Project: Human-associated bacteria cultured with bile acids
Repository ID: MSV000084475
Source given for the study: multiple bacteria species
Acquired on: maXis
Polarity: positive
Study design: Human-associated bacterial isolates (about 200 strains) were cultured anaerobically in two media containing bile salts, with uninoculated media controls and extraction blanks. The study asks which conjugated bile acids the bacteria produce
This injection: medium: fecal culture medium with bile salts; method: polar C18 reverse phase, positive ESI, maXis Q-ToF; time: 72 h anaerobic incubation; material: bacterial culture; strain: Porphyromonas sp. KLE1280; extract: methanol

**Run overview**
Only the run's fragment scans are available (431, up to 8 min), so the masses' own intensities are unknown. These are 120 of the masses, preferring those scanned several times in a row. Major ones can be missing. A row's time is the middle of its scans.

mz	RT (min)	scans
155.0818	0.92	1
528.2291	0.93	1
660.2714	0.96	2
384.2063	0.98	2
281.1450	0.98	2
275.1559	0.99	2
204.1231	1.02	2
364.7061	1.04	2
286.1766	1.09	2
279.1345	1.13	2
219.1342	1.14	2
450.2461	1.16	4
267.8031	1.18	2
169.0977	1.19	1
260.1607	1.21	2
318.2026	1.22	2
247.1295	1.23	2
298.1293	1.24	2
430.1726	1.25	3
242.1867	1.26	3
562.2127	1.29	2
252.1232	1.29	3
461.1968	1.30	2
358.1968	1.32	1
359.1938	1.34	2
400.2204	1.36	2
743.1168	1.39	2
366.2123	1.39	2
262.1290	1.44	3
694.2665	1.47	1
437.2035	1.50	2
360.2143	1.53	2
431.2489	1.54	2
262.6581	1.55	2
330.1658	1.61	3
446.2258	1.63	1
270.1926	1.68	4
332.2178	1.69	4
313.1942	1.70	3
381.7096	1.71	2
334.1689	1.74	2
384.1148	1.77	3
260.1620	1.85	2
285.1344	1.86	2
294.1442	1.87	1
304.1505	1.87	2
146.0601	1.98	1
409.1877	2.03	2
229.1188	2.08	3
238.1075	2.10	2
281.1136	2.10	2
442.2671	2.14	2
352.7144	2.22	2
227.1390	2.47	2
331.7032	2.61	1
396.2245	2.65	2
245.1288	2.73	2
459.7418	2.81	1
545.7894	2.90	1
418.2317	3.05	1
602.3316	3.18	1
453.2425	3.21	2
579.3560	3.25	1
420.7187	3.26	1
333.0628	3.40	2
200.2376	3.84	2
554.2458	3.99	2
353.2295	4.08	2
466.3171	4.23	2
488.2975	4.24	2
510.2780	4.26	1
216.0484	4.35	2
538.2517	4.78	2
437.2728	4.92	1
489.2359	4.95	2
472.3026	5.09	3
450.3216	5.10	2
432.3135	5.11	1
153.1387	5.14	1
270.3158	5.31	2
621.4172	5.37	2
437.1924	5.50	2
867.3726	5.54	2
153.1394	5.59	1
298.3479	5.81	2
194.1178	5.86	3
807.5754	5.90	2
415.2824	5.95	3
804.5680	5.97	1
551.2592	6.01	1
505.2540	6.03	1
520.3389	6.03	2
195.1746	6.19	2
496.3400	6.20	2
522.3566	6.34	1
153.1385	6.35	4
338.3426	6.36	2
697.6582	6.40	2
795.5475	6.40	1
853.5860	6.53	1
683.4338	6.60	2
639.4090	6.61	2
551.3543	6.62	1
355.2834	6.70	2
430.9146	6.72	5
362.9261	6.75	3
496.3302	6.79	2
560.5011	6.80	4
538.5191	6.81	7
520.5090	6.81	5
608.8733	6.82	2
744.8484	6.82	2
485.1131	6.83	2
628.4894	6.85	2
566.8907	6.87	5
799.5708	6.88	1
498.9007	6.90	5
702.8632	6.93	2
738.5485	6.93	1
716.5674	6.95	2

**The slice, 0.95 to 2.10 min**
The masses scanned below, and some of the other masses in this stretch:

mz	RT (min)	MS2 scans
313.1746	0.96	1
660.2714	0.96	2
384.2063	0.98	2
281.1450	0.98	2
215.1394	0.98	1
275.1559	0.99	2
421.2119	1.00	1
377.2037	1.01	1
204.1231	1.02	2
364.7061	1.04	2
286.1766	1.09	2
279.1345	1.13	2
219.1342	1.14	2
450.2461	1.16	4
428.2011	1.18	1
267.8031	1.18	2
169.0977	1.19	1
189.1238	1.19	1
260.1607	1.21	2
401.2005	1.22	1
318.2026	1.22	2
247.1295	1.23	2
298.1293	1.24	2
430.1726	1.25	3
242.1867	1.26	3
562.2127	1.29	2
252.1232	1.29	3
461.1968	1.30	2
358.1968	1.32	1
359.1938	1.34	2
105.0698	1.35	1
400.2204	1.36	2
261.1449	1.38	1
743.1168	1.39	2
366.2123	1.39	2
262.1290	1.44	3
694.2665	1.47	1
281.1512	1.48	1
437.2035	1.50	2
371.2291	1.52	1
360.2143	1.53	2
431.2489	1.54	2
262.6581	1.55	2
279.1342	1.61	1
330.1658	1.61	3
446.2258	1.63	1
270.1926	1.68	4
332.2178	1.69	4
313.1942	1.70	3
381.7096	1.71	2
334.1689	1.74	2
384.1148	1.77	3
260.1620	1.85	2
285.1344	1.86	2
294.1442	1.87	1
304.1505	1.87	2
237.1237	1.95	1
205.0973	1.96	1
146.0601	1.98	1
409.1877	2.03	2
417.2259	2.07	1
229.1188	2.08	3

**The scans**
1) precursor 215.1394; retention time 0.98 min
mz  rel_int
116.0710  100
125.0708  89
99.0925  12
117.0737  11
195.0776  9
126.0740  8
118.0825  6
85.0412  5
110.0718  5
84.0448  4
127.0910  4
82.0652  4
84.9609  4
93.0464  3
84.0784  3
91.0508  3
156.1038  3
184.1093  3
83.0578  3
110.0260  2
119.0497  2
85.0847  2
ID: C10H19N2O3+; most likely C10H18N2O3 as [M+H]+. No structure assigned. Confidence 0.93. Likely class: Carboxylic acids and derivatives.
Possible structures for C10H18N2O3 [M+H]+ (probability): 0.24 Valylproline, CC(C)C(N)C(=O)N1CCCC1C(=O)O; 0.76 something else
Assigned peaks: 125.0708 C6H9N2O+ (loss of C4H10O2); 116.0710 C5H10NO2+ (loss of C5H9NO); 99.0925 C5H11N2+ (loss of C5H8O3); 84.0448 C4H6NO+ (loss of C6H13NO2)

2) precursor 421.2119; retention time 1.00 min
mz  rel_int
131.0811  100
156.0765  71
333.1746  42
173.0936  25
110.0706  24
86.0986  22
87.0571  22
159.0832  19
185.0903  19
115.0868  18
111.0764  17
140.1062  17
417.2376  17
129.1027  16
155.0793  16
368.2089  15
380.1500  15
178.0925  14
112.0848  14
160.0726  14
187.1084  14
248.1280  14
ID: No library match. No confident formula. Fragments with one fitting formula: 156.0765 C6H10N3O2+, 131.0811 C5H11N2O2+, 115.0868 C5H11N2O+.

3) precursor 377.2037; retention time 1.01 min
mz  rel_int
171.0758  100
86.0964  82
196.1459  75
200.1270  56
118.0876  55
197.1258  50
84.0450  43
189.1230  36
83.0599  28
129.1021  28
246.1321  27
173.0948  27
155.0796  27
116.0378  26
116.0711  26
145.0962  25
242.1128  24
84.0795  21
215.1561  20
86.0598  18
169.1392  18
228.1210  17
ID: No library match. No confident formula. Fragments with one fitting formula: 116.0711 C5H10NO2+, 86.0964 C5H12N+, 86.0598 C4H8NO+, 84.0450 C4H6NO+, 83.0599 C4H7N2+. Often a marker: 86.0964 (leucine or isoleucine immonium), 84.0450 (glutamate or glutamine fragment); isomers are possible.

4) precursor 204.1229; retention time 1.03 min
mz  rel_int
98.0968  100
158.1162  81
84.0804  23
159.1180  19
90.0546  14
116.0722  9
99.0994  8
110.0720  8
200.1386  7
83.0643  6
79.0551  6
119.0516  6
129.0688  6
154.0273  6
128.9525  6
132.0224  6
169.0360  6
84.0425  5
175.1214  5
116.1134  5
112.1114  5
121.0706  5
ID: The ion is C9H18NO4+. Confidence 0.98.
Assigned peaks: 112.1114 C7H14N+ (loss of C2H4O4); 98.0968 C6H12N+ (loss of C3H6O4); 90.0546 C3H8NO2+ (loss of C6H10O2); 84.0804 C5H10N+ (loss of C4H8O4); 79.0551 C6H7+

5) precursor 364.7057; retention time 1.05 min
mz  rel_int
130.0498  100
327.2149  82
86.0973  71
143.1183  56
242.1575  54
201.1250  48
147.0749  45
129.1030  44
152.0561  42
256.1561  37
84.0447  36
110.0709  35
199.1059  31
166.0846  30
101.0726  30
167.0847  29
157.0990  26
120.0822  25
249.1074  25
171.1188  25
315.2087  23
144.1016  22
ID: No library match. No confident formula. Fragments with one fitting formula: 130.0498 C5H8NO3+, 129.1030 C6H13N2O+, 110.0709 C5H8N3+, 86.0973 C5H12N+, 84.0447 C4H6NO+. Often a marker: 110.0709 (histidine immonium), 86.0973 (leucine or isoleucine immonium), 84.0447 (glutamate or glutamine fragment); isomers are possible.

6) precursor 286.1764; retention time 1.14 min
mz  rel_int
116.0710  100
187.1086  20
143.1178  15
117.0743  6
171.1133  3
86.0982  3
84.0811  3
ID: C13H24N3O4+; most likely C13H23N3O4 as [M+H]+. No structure assigned. Confidence 0.97. Likely class: Carboxylic acids and derivatives.
Possible structures for C13H23N3O4 [M+H]+ (probability): 0.14 Gly-Leu-Pro, CC(C)CC(NC(=O)CN)C(=O)N1CCCC1C(=O)O; 0.09 Ala-Val-Pro, CC(N)C(=O)NC(C(=O)N1CCCC1C(=O)O)C(C)C; 0.06 Gly-Ile-Pro, CCC(C)C(NC(=O)CN)C(=O)N1CCCC1C(=O)O; 0.06 CC(C)CC(N)C(=O)NCC(=O)N1CCCC1C(=O)O; 0.03 Val-Ala-Pro, CC(NC(=O)C(N)C(C)C)C(=O)N1CCCC1C(=O)O; 0.62 something else
Assigned peaks: 187.1086 C8H15N2O3+ (loss of C5H9NO); 143.1178 C7H15N2O+ (loss of C6H9NO3); 116.0710 C5H10NO2+ (loss of C8H14N2O2)

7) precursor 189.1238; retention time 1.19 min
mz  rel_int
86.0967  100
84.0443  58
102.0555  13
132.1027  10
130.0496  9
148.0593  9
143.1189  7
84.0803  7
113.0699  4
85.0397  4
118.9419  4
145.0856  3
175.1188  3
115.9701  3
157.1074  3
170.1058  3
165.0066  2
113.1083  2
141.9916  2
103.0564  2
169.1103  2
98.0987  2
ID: C8H17N2O3+; most likely C8H16N2O3 as [M+H]+. No structure assigned. Confidence 0.97.
Possible structures for C8H16N2O3 [M+H]+ (probability): 0.33 Gly-Leu, CC(C)CC(NC(=O)CN)C(=O)O; 0.10 Gly-Ile, CCC(C)C(NC(=O)CN)C(=O)O; 0.57 something else
Assigned peaks: 143.1189 C7H15N2O+ (loss of CH2O2); 132.1027 C6H14NO2+ (loss of C2H3NO); 130.0496 C5H8NO3+ (loss of C3H9N); 102.0555 C4H8NO2+ (loss of C4H9NO); 86.0967 C5H12N+ (loss of C3H5NO3); 84.0803 C5H10N+ (loss of C3H7NO3); 84.0443 C4H6NO+ (loss of C4H11NO2)

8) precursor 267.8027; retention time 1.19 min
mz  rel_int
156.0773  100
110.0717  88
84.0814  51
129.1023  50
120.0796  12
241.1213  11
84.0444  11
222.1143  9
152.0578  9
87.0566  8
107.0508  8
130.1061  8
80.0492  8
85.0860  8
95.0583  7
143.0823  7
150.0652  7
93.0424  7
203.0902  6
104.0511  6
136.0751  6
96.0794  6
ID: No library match. No confident formula.

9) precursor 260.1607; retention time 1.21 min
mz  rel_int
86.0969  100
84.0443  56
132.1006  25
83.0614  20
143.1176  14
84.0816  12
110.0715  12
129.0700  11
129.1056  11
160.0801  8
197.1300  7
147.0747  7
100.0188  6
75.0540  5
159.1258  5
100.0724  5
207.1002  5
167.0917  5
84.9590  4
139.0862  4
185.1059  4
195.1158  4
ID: C11H22N3O4+; most likely C11H21N3O4 as [M+H]+. No structure assigned. Confidence 0.92. Likely class: Carboxylic acids and derivatives.
Possible structures for C11H21N3O4 [M+H]+ (probability): 0.09 Gly-Ile-Ala, CCC(C)C(NC(=O)CN)C(=O)NC(C)C(=O)O; 0.06 Gly-Ala-Ile, CCC(C)C(NC(=O)C(C)NC(=O)CN)C(=O)O; 0.04 Ala-Gly-Ile, CCC(C)C(NC(=O)CNC(=O)C(C)N)C(=O)O; 0.03 Gly-Leu-Ala, CC(C)CC(NC(=O)CN)C(=O)NC(C)C(=O)O; 0.78 something else
Assigned peaks: 197.1300 C10H17N2O2+ (loss of CH5NO2); 143.1176 C7H15N2O+ (loss of C4H7NO3); 139.0862 C7H11N2O+ (loss of C4H11NO3); 129.0700 C10H9+; 110.0715 C5H8N3+ (loss of C6H14O4); 86.0969 C5H12N+ (loss of C6H10N2O4); 84.0816 C5H10N+ (loss of C6H12N2O4); 84.0443 C4H6NO+ (loss of C7H16N2O3); 83.0614 C4H7N2+ (loss of C7H15NO4)

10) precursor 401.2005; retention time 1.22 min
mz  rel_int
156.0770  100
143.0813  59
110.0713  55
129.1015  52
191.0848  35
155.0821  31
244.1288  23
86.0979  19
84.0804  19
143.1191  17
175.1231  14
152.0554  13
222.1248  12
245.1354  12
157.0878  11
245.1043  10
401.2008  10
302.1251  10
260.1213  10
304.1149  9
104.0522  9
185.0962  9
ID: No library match. No confident formula. Fragments with one fitting formula: 143.1191 C7H15N2O+, 143.0813 C6H11N2O2+, 110.0713 C5H8N3+, 84.0804 C5H10N+. Often a marker: 110.0713 (histidine immonium), 84.0804 (lysine or pipecolate immonium); isomers are possible.

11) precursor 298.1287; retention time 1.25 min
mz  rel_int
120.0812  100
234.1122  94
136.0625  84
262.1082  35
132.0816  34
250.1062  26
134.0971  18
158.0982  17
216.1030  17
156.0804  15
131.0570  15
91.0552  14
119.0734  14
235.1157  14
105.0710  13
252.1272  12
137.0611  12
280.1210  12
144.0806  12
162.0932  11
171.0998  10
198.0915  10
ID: C14H20NO6+; most likely C14H19NO6 as [M+H]+. No structure assigned. Confidence 0.91.
Possible structures for C14H19NO6 [M+H]+ (probability): 0.22 O=C(O)C(Cc1ccccc1)NCC(=O)C(O)C(O)CO; 0.10 O=C(O)C(Cc1ccccc1)NCC1(O)OCC(O)C1O; 0.03 O=CC(NC(Cc1ccccc1)C(=O)O)C(O)C(O)CO (in silico); 0.65 something else
Assigned peaks: 262.1082 C14H16NO4+ (loss of 2 H2O); 234.1122 C13H16NO3+ (loss of CH2O2 + H2O); 216.1030 C13H14NO2+; 198.0915 C13H12NO+; 156.0804 C11H10N+; 144.0806 C10H10N+ (loss of C4H10O6); 134.0971 C9H12N+ (loss of C5H8O6); 132.0816 C9H10N+ (loss of C5H10O6); 120.0812 C8H10N+ (loss of C6H10O6); 119.0734 C8H9N+•; 105.0710 C8H9+ (loss of C6H11NO6); 91.0552 C7H7+

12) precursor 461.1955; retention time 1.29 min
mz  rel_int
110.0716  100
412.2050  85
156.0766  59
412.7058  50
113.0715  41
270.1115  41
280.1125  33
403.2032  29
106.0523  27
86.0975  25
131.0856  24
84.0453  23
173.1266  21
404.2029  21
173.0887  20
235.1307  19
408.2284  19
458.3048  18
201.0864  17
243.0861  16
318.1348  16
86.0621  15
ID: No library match. Formula candidates: C19H30N6NaO4S+ 0.23. Fragments with one fitting formula: 156.0766 C6H10N3O2+, 131.0856 C10H11+, 113.0715 C5H9N2O+, 86.0975 C5H12N+, 84.0453 C4H6NO+. Often a marker: 86.0975 (leucine or isoleucine immonium), 84.0453 (glutamate or glutamine fragment); isomers are possible.

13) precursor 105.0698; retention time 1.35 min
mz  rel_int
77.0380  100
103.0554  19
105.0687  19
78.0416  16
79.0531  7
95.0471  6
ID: The ion is C8H9+. Confidence 1.00.
Assigned peaks: 77.0380 C6H5+ (loss of C2H4)

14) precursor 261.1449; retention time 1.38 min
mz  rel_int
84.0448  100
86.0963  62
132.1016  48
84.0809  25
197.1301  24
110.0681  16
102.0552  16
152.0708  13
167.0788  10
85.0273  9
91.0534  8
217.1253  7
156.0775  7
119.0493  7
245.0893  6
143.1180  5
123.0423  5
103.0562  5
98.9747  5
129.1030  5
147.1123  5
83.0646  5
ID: The ion is C11H21N2O5+. Confidence 0.97.
Assigned peaks: 197.1301 C10H17N2O2+ (loss of CH2O2 + H2O); 152.0708 C8H10NO2+; 147.1123 C6H15N2O2+ (loss of C5H6O3); 143.1180 C7H15N2O+ (loss of C4H6O4); 132.1016 C6H14NO2+ (loss of C5H7NO3); 129.1030 C6H13N2O+ (loss of C5H8O4); 119.0493 C8H7O+; 102.0552 C4H8NO2+ (loss of C7H13NO3); 86.0963 C5H12N+ (loss of C6H9NO5); 84.0809 C5H10N+ (loss of C6H11NO5); 84.0448 C4H6NO+ (loss of C7H15NO4)

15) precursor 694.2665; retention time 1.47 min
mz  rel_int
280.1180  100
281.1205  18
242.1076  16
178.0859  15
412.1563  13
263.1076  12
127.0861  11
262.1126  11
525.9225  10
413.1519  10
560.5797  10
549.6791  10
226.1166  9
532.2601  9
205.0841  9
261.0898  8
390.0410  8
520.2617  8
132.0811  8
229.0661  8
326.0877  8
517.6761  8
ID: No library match. No confident formula. Fragments with one fitting formula: 132.0811 C9H10N+.

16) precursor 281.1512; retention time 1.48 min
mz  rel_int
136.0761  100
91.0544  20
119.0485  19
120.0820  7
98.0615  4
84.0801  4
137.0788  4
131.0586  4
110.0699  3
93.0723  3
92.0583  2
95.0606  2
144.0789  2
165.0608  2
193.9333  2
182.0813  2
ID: [M+H]+ of C14H20N2O4. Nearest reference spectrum Tyrosyl-Valine, CC(C)C(NC(=O)C(N)Cc1ccc(O)cc1)C(=O)O; the fit is partial, so an isomer is as likely.
Assigned peaks: 136.0761 C8H10NO+ (loss of C6H11NO3); 120.0820 C8H10N+ (loss of C6H11NO4); 119.0485 C8H7O+ (loss of C6H14N2O3); 91.0544 C7H7+ (loss of C7H14N2O4); 84.0801 C5H10N+ (loss of C9H11NO4)

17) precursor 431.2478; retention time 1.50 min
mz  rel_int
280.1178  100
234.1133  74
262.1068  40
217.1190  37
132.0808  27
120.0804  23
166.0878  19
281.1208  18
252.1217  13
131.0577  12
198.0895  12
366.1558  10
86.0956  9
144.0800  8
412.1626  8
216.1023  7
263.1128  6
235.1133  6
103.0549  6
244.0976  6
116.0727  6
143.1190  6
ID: Ion formula probably C19H35N4O7+. This scan alone may not settle the call. Confidence 0.54.
Assigned peaks: 235.1133 C17H15O+; 234.1133 C13H16NO3+; 217.1190 C9H17N2O4+; 216.1023 C13H14NO2+; 143.1190 C7H15N2O+; 132.0808 C9H10N+; 120.0804 C8H10N+; 103.0549 C8H7+

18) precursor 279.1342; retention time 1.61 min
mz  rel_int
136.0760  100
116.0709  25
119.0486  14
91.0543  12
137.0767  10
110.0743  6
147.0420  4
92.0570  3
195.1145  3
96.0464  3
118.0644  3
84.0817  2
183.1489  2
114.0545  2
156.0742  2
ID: Tentative: tyrosyl-proline (C14H18N2O4, [M+H]+), NC(Cc1ccc(O)cc1)C(=O)N1CCCC1C(=O)O, or a close isomer.
Assigned peaks: 136.0760 C8H10NO+ (loss of C6H9NO3); 119.0486 C8H7O+ (loss of C6H12N2O3); 116.0709 C5H10NO2+ (loss of C9H9NO2); 114.0545 C5H8NO2+ (loss of C9H11NO2); 91.0543 C7H7+ (loss of C7H12N2O4); 84.0817 C5H10N+ (loss of C9H9NO4)

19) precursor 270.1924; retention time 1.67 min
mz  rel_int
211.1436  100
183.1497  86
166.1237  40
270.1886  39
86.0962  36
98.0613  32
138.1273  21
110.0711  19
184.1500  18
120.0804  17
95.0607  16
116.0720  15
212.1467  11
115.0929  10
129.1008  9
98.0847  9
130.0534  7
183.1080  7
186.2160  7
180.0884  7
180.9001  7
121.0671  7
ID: C12H24N5O2+; most likely C12H23N5O2 as [M+H]+. No structure assigned. Confidence 0.93.
Possible structures for C12H23N5O2 [M+H]+ (probability): 0.49 cyclo(L-Leu-Arg), CC(C)CC1NC(=O)C(CCCNC(=N)N)NC1=O; 0.08 CCC(C)C1NC(=O)C(CCCNC(=N)N)NC1=O (in silico); 0.43 something else
Assigned peaks: 183.1497 C10H19N2O+ (loss of C2H5N3O); 166.1237 C10H16NO+ (loss of C2H8N4O); 138.1273 C9H16N+ (loss of C3H8N4O2); 120.0804 C8H10N+ (loss of C4H14N4O2); 110.0711 C5H8N3+ (loss of C7H16N2O2); 95.0607 C5H7N2+ (loss of C7H17N3O2); 86.0962 C5H12N+ (loss of C7H12N4O2)

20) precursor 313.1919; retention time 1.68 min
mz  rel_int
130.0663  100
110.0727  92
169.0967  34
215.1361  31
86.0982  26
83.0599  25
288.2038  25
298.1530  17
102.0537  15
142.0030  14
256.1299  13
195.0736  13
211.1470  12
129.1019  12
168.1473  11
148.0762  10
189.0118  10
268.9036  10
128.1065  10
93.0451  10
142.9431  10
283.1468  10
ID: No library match. Formula candidates: C19H25N2O2+ 0.47. Fragments with one fitting formula: 130.0663 C9H8N+, 93.0451 C5H5N2+, 83.0599 C4H7N2+. Often a marker: 130.0663 (indole methylene); isomers are possible.

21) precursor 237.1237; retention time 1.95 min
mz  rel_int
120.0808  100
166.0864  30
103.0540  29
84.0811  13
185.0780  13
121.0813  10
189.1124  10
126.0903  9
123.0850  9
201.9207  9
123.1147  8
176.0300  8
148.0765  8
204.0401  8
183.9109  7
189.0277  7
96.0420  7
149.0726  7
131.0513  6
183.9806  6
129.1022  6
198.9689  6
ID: C12H17N2O3+; most likely C12H16N2O3 as [M+H]+. No structure assigned. Confidence 0.97.
Possible structures for C12H16N2O3 [M+H]+ (probability): 0.23 beta-Ala-Phe, NCCC(=O)NC(Cc1ccccc1)C(=O)O; 0.20 Ala-phe, CC(N)C(=O)NC(Cc1ccccc1)C(=O)O; 0.57 something else
Assigned peaks: 166.0864 C9H12NO2+ (loss of C3H5NO); 148.0765 C9H10NO+ (loss of C3H7NO2); 129.1022 C6H13N2O+ (loss of C6H4O2); 120.0808 C8H10N+ (loss of C4H7NO3); 103.0540 C8H7+ (loss of C4H10N2O3); 84.0811 C5H10N+ (loss of C7H7NO3)

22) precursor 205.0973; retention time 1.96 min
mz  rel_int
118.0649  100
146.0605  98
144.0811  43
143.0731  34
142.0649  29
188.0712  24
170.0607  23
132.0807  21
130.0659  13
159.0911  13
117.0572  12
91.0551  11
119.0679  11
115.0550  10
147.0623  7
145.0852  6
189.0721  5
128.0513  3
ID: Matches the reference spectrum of Tryptophan. Formula C11H12N2O2, ion [M+H]+, structure NC(Cc1c[nH]c2ccccc12)C(=O)O. Regioisomers cannot be ruled out by MS2.
Assigned peaks: 188.0712 C11H10NO2+ (loss of NH3); 170.0607 C11H8NO+ (loss of H2O + NH3); 159.0911 C10H11N2+ tryptophan immonium; 146.0605 C9H8NO+ (loss of C2H5NO); 144.0811 C10H10N+ (loss of CH3NO2); 143.0731 C10H9N+•; 142.0649 C10H8N+ (loss of CH5NO2); 132.0807 C9H10N+ (loss of C2H3NO2); 130.0659 C9H8N+ indolylmethyl (quinolinium); 118.0649 C8H8N+ (loss of C3H5NO2); 117.0572 C8H7N+•; 115.0550 C9H7+ (loss of C2H6N2O2); 91.0551 C7H7+ (loss of C4H6N2O2)

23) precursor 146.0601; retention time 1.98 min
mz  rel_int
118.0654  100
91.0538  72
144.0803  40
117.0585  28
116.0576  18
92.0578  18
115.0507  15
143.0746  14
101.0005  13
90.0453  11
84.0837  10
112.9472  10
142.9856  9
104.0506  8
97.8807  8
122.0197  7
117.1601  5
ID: The ion is C9H8NO+. Possibly formed in the source. Confidence 1.00.
Assigned peaks: 118.0654 C8H8N+ (loss of CO); 117.0585 C8H7N+•; 104.0506 C7H6N+ (loss of C2H2O); 91.0538 C7H7+ (loss of C2HNO)

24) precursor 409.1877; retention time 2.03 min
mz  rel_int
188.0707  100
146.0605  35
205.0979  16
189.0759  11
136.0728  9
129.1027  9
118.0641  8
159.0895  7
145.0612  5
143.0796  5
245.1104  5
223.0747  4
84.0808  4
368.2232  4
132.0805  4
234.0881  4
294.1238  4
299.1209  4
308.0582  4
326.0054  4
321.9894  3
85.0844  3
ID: Comes out with scan 22, and together they fit one molecule, C11H12N2O2, as [M+H]+ there and [2M+H]+ here. So this ion is probably C22H25N4O4+.
Assigned peaks: 205.0979 C11H13N2O2+; 188.0707 C11H10NO2+; 146.0605 C9H8NO+; 145.0612 C5H9N2O3+; 136.0728 C3H10N3O3+; 129.1027 C6H13N2O+; 84.0808 C5H10N+

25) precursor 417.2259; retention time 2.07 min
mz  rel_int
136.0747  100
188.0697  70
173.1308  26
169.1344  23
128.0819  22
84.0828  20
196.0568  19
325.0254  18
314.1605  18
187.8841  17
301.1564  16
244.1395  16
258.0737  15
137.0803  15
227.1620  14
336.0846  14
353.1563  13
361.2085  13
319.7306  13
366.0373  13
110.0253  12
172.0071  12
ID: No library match. No confident formula. Fragments with one fitting formula: 169.1344 C9H17N2O+, 128.0819 C5H10N3O+.

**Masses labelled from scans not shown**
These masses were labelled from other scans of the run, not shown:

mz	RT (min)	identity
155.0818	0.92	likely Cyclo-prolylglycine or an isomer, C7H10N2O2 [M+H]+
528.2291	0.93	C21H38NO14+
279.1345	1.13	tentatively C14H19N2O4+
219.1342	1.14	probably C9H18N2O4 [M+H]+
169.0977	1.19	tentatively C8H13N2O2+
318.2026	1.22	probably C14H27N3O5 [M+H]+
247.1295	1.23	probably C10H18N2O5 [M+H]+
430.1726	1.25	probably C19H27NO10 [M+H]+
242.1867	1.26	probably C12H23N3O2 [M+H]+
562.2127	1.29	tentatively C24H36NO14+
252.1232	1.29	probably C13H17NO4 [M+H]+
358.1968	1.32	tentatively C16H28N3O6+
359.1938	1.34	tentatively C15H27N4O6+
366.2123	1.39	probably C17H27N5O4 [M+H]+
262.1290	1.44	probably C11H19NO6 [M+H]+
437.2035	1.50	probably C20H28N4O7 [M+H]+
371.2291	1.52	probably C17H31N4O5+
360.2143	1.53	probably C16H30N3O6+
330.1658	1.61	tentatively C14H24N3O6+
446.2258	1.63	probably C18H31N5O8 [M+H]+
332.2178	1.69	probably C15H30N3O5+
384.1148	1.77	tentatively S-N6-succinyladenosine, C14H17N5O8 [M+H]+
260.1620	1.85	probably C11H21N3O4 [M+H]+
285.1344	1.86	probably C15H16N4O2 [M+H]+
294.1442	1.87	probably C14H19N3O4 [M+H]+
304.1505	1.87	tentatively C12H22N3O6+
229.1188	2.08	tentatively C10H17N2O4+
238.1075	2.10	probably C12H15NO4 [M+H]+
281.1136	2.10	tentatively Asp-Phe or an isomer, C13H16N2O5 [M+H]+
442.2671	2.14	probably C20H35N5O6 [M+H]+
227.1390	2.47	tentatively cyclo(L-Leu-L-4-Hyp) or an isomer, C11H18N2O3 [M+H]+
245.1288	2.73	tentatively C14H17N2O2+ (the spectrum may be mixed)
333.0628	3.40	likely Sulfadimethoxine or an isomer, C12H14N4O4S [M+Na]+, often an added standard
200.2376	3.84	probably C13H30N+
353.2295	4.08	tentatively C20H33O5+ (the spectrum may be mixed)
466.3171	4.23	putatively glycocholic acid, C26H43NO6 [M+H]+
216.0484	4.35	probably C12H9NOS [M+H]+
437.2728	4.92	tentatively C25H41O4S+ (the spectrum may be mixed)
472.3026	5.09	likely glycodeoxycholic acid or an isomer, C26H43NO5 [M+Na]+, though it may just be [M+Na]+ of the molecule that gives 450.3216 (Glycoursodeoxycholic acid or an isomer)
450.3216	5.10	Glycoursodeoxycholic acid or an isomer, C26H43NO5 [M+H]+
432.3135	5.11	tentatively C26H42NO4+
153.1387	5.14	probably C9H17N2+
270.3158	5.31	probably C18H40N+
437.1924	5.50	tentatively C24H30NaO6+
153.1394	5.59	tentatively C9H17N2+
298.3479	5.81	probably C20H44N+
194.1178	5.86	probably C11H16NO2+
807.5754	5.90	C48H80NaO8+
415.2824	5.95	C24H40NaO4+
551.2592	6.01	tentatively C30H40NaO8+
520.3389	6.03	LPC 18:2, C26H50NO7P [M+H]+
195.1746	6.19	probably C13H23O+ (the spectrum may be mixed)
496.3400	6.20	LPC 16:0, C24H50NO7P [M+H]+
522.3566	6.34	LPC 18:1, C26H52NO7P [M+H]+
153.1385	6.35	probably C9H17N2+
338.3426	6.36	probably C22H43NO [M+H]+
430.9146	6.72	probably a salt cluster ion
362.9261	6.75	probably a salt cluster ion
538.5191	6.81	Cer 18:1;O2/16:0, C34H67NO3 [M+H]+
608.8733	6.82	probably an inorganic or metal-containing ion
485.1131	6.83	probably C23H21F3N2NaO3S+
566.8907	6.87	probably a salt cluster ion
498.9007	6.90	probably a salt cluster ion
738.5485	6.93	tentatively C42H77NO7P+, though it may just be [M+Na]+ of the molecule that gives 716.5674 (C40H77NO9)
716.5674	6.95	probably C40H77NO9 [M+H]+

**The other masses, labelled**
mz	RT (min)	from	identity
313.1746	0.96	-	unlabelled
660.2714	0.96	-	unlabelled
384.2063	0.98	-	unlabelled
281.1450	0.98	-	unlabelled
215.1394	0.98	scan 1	probably C10H18N2O3 [M+H]+
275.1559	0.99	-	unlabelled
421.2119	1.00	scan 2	unlabelled
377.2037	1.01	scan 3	unlabelled
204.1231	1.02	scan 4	C9H18NO4+
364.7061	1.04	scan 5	unlabelled
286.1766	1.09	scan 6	probably C13H23N3O4 [M+H]+
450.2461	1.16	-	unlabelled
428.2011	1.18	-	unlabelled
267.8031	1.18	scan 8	unlabelled
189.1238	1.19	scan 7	probably C8H16N2O3 [M+H]+
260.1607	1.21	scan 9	probably C11H21N3O4 [M+H]+
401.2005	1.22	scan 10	unlabelled
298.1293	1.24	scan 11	probably C14H19NO6 [M+H]+
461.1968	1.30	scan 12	unlabelled
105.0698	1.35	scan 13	C8H9+
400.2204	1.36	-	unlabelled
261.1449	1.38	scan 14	C11H21N2O5+
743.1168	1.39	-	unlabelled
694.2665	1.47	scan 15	unlabelled
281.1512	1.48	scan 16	tentatively Tyrosyl-Valine or an isomer, C14H20N2O4 [M+H]+
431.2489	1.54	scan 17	tentatively C19H35N4O7+
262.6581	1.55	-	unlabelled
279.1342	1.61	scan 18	tentatively tyrosyl-proline or an isomer, C14H18N2O4 [M+H]+
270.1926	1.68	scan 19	probably C12H23N5O2 [M+H]+
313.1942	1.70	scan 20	unlabelled
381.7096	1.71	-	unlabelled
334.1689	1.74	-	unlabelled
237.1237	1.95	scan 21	probably C12H16N2O3 [M+H]+
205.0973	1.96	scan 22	putatively Tryptophan, C11H12N2O2 [M+H]+
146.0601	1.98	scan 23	C9H8NO+
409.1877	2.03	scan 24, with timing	probably [2M+H]+ of the molecule that gives 205.0973 (putatively Tryptophan)
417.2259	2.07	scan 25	unlabelled
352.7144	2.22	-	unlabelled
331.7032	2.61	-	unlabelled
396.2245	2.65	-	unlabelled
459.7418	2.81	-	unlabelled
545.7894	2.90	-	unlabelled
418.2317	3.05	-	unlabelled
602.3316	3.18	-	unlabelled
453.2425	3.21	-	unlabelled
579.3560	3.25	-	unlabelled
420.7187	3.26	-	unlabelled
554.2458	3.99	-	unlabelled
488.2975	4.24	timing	probably [M+Na]+ of the molecule that gives 466.3171 (putatively glycocholic acid)
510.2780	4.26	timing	probably [M+2Na-H]+ of the molecule that gives 466.3171 (putatively glycocholic acid)
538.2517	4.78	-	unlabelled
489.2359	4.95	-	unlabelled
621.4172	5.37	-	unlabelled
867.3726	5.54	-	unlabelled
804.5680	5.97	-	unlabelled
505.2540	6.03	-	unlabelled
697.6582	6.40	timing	probably [2M+Na]+ of the molecule that gives 338.3426 (C22H43NO)
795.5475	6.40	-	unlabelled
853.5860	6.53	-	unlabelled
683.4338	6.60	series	likely a PEG-type polymer or detergent, one of a series with steps of C2H4O
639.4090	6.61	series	likely a PEG-type polymer or detergent, one of a series with steps of C2H4O
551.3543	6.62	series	likely a PEG-type polymer or detergent, one of a series with steps of C2H4O
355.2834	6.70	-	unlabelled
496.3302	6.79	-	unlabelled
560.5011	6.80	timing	probably [M+Na]+ of the molecule that gives 538.5191 (Cer 18:1;O2/16:0)
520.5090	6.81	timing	probably [M+H-H2O]+ of the molecule that gives 538.5191 (Cer 18:1;O2/16:0)
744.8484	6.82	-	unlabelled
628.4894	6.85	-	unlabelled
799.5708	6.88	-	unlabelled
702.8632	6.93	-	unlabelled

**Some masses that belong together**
- At 1.96 min, 2 masses probably come from one molecule, putatively Tryptophan (C11H12N2O2): 205.0973 [M+H]+ and 409.1877 [2M+H]+.
- At 4.23 min, 3 masses probably come from one molecule, putatively glycocholic acid (C26H43NO6): 466.3171 [M+H]+, 488.2975 [M+Na]+ and 510.2780 [M+2Na-H]+.
- At 6.36 min, 2 masses probably come from one molecule, C22H43NO: 338.3426 [M+H]+ and 697.6582 [2M+Na]+.
- At 6.81 min, 3 masses probably come from one molecule, Cer 18:1;O2/16:0 (C34H67NO3): 538.5191 [M+H]+, 560.5011 [M+Na]+ and 520.5090 [M+H-H2O]+.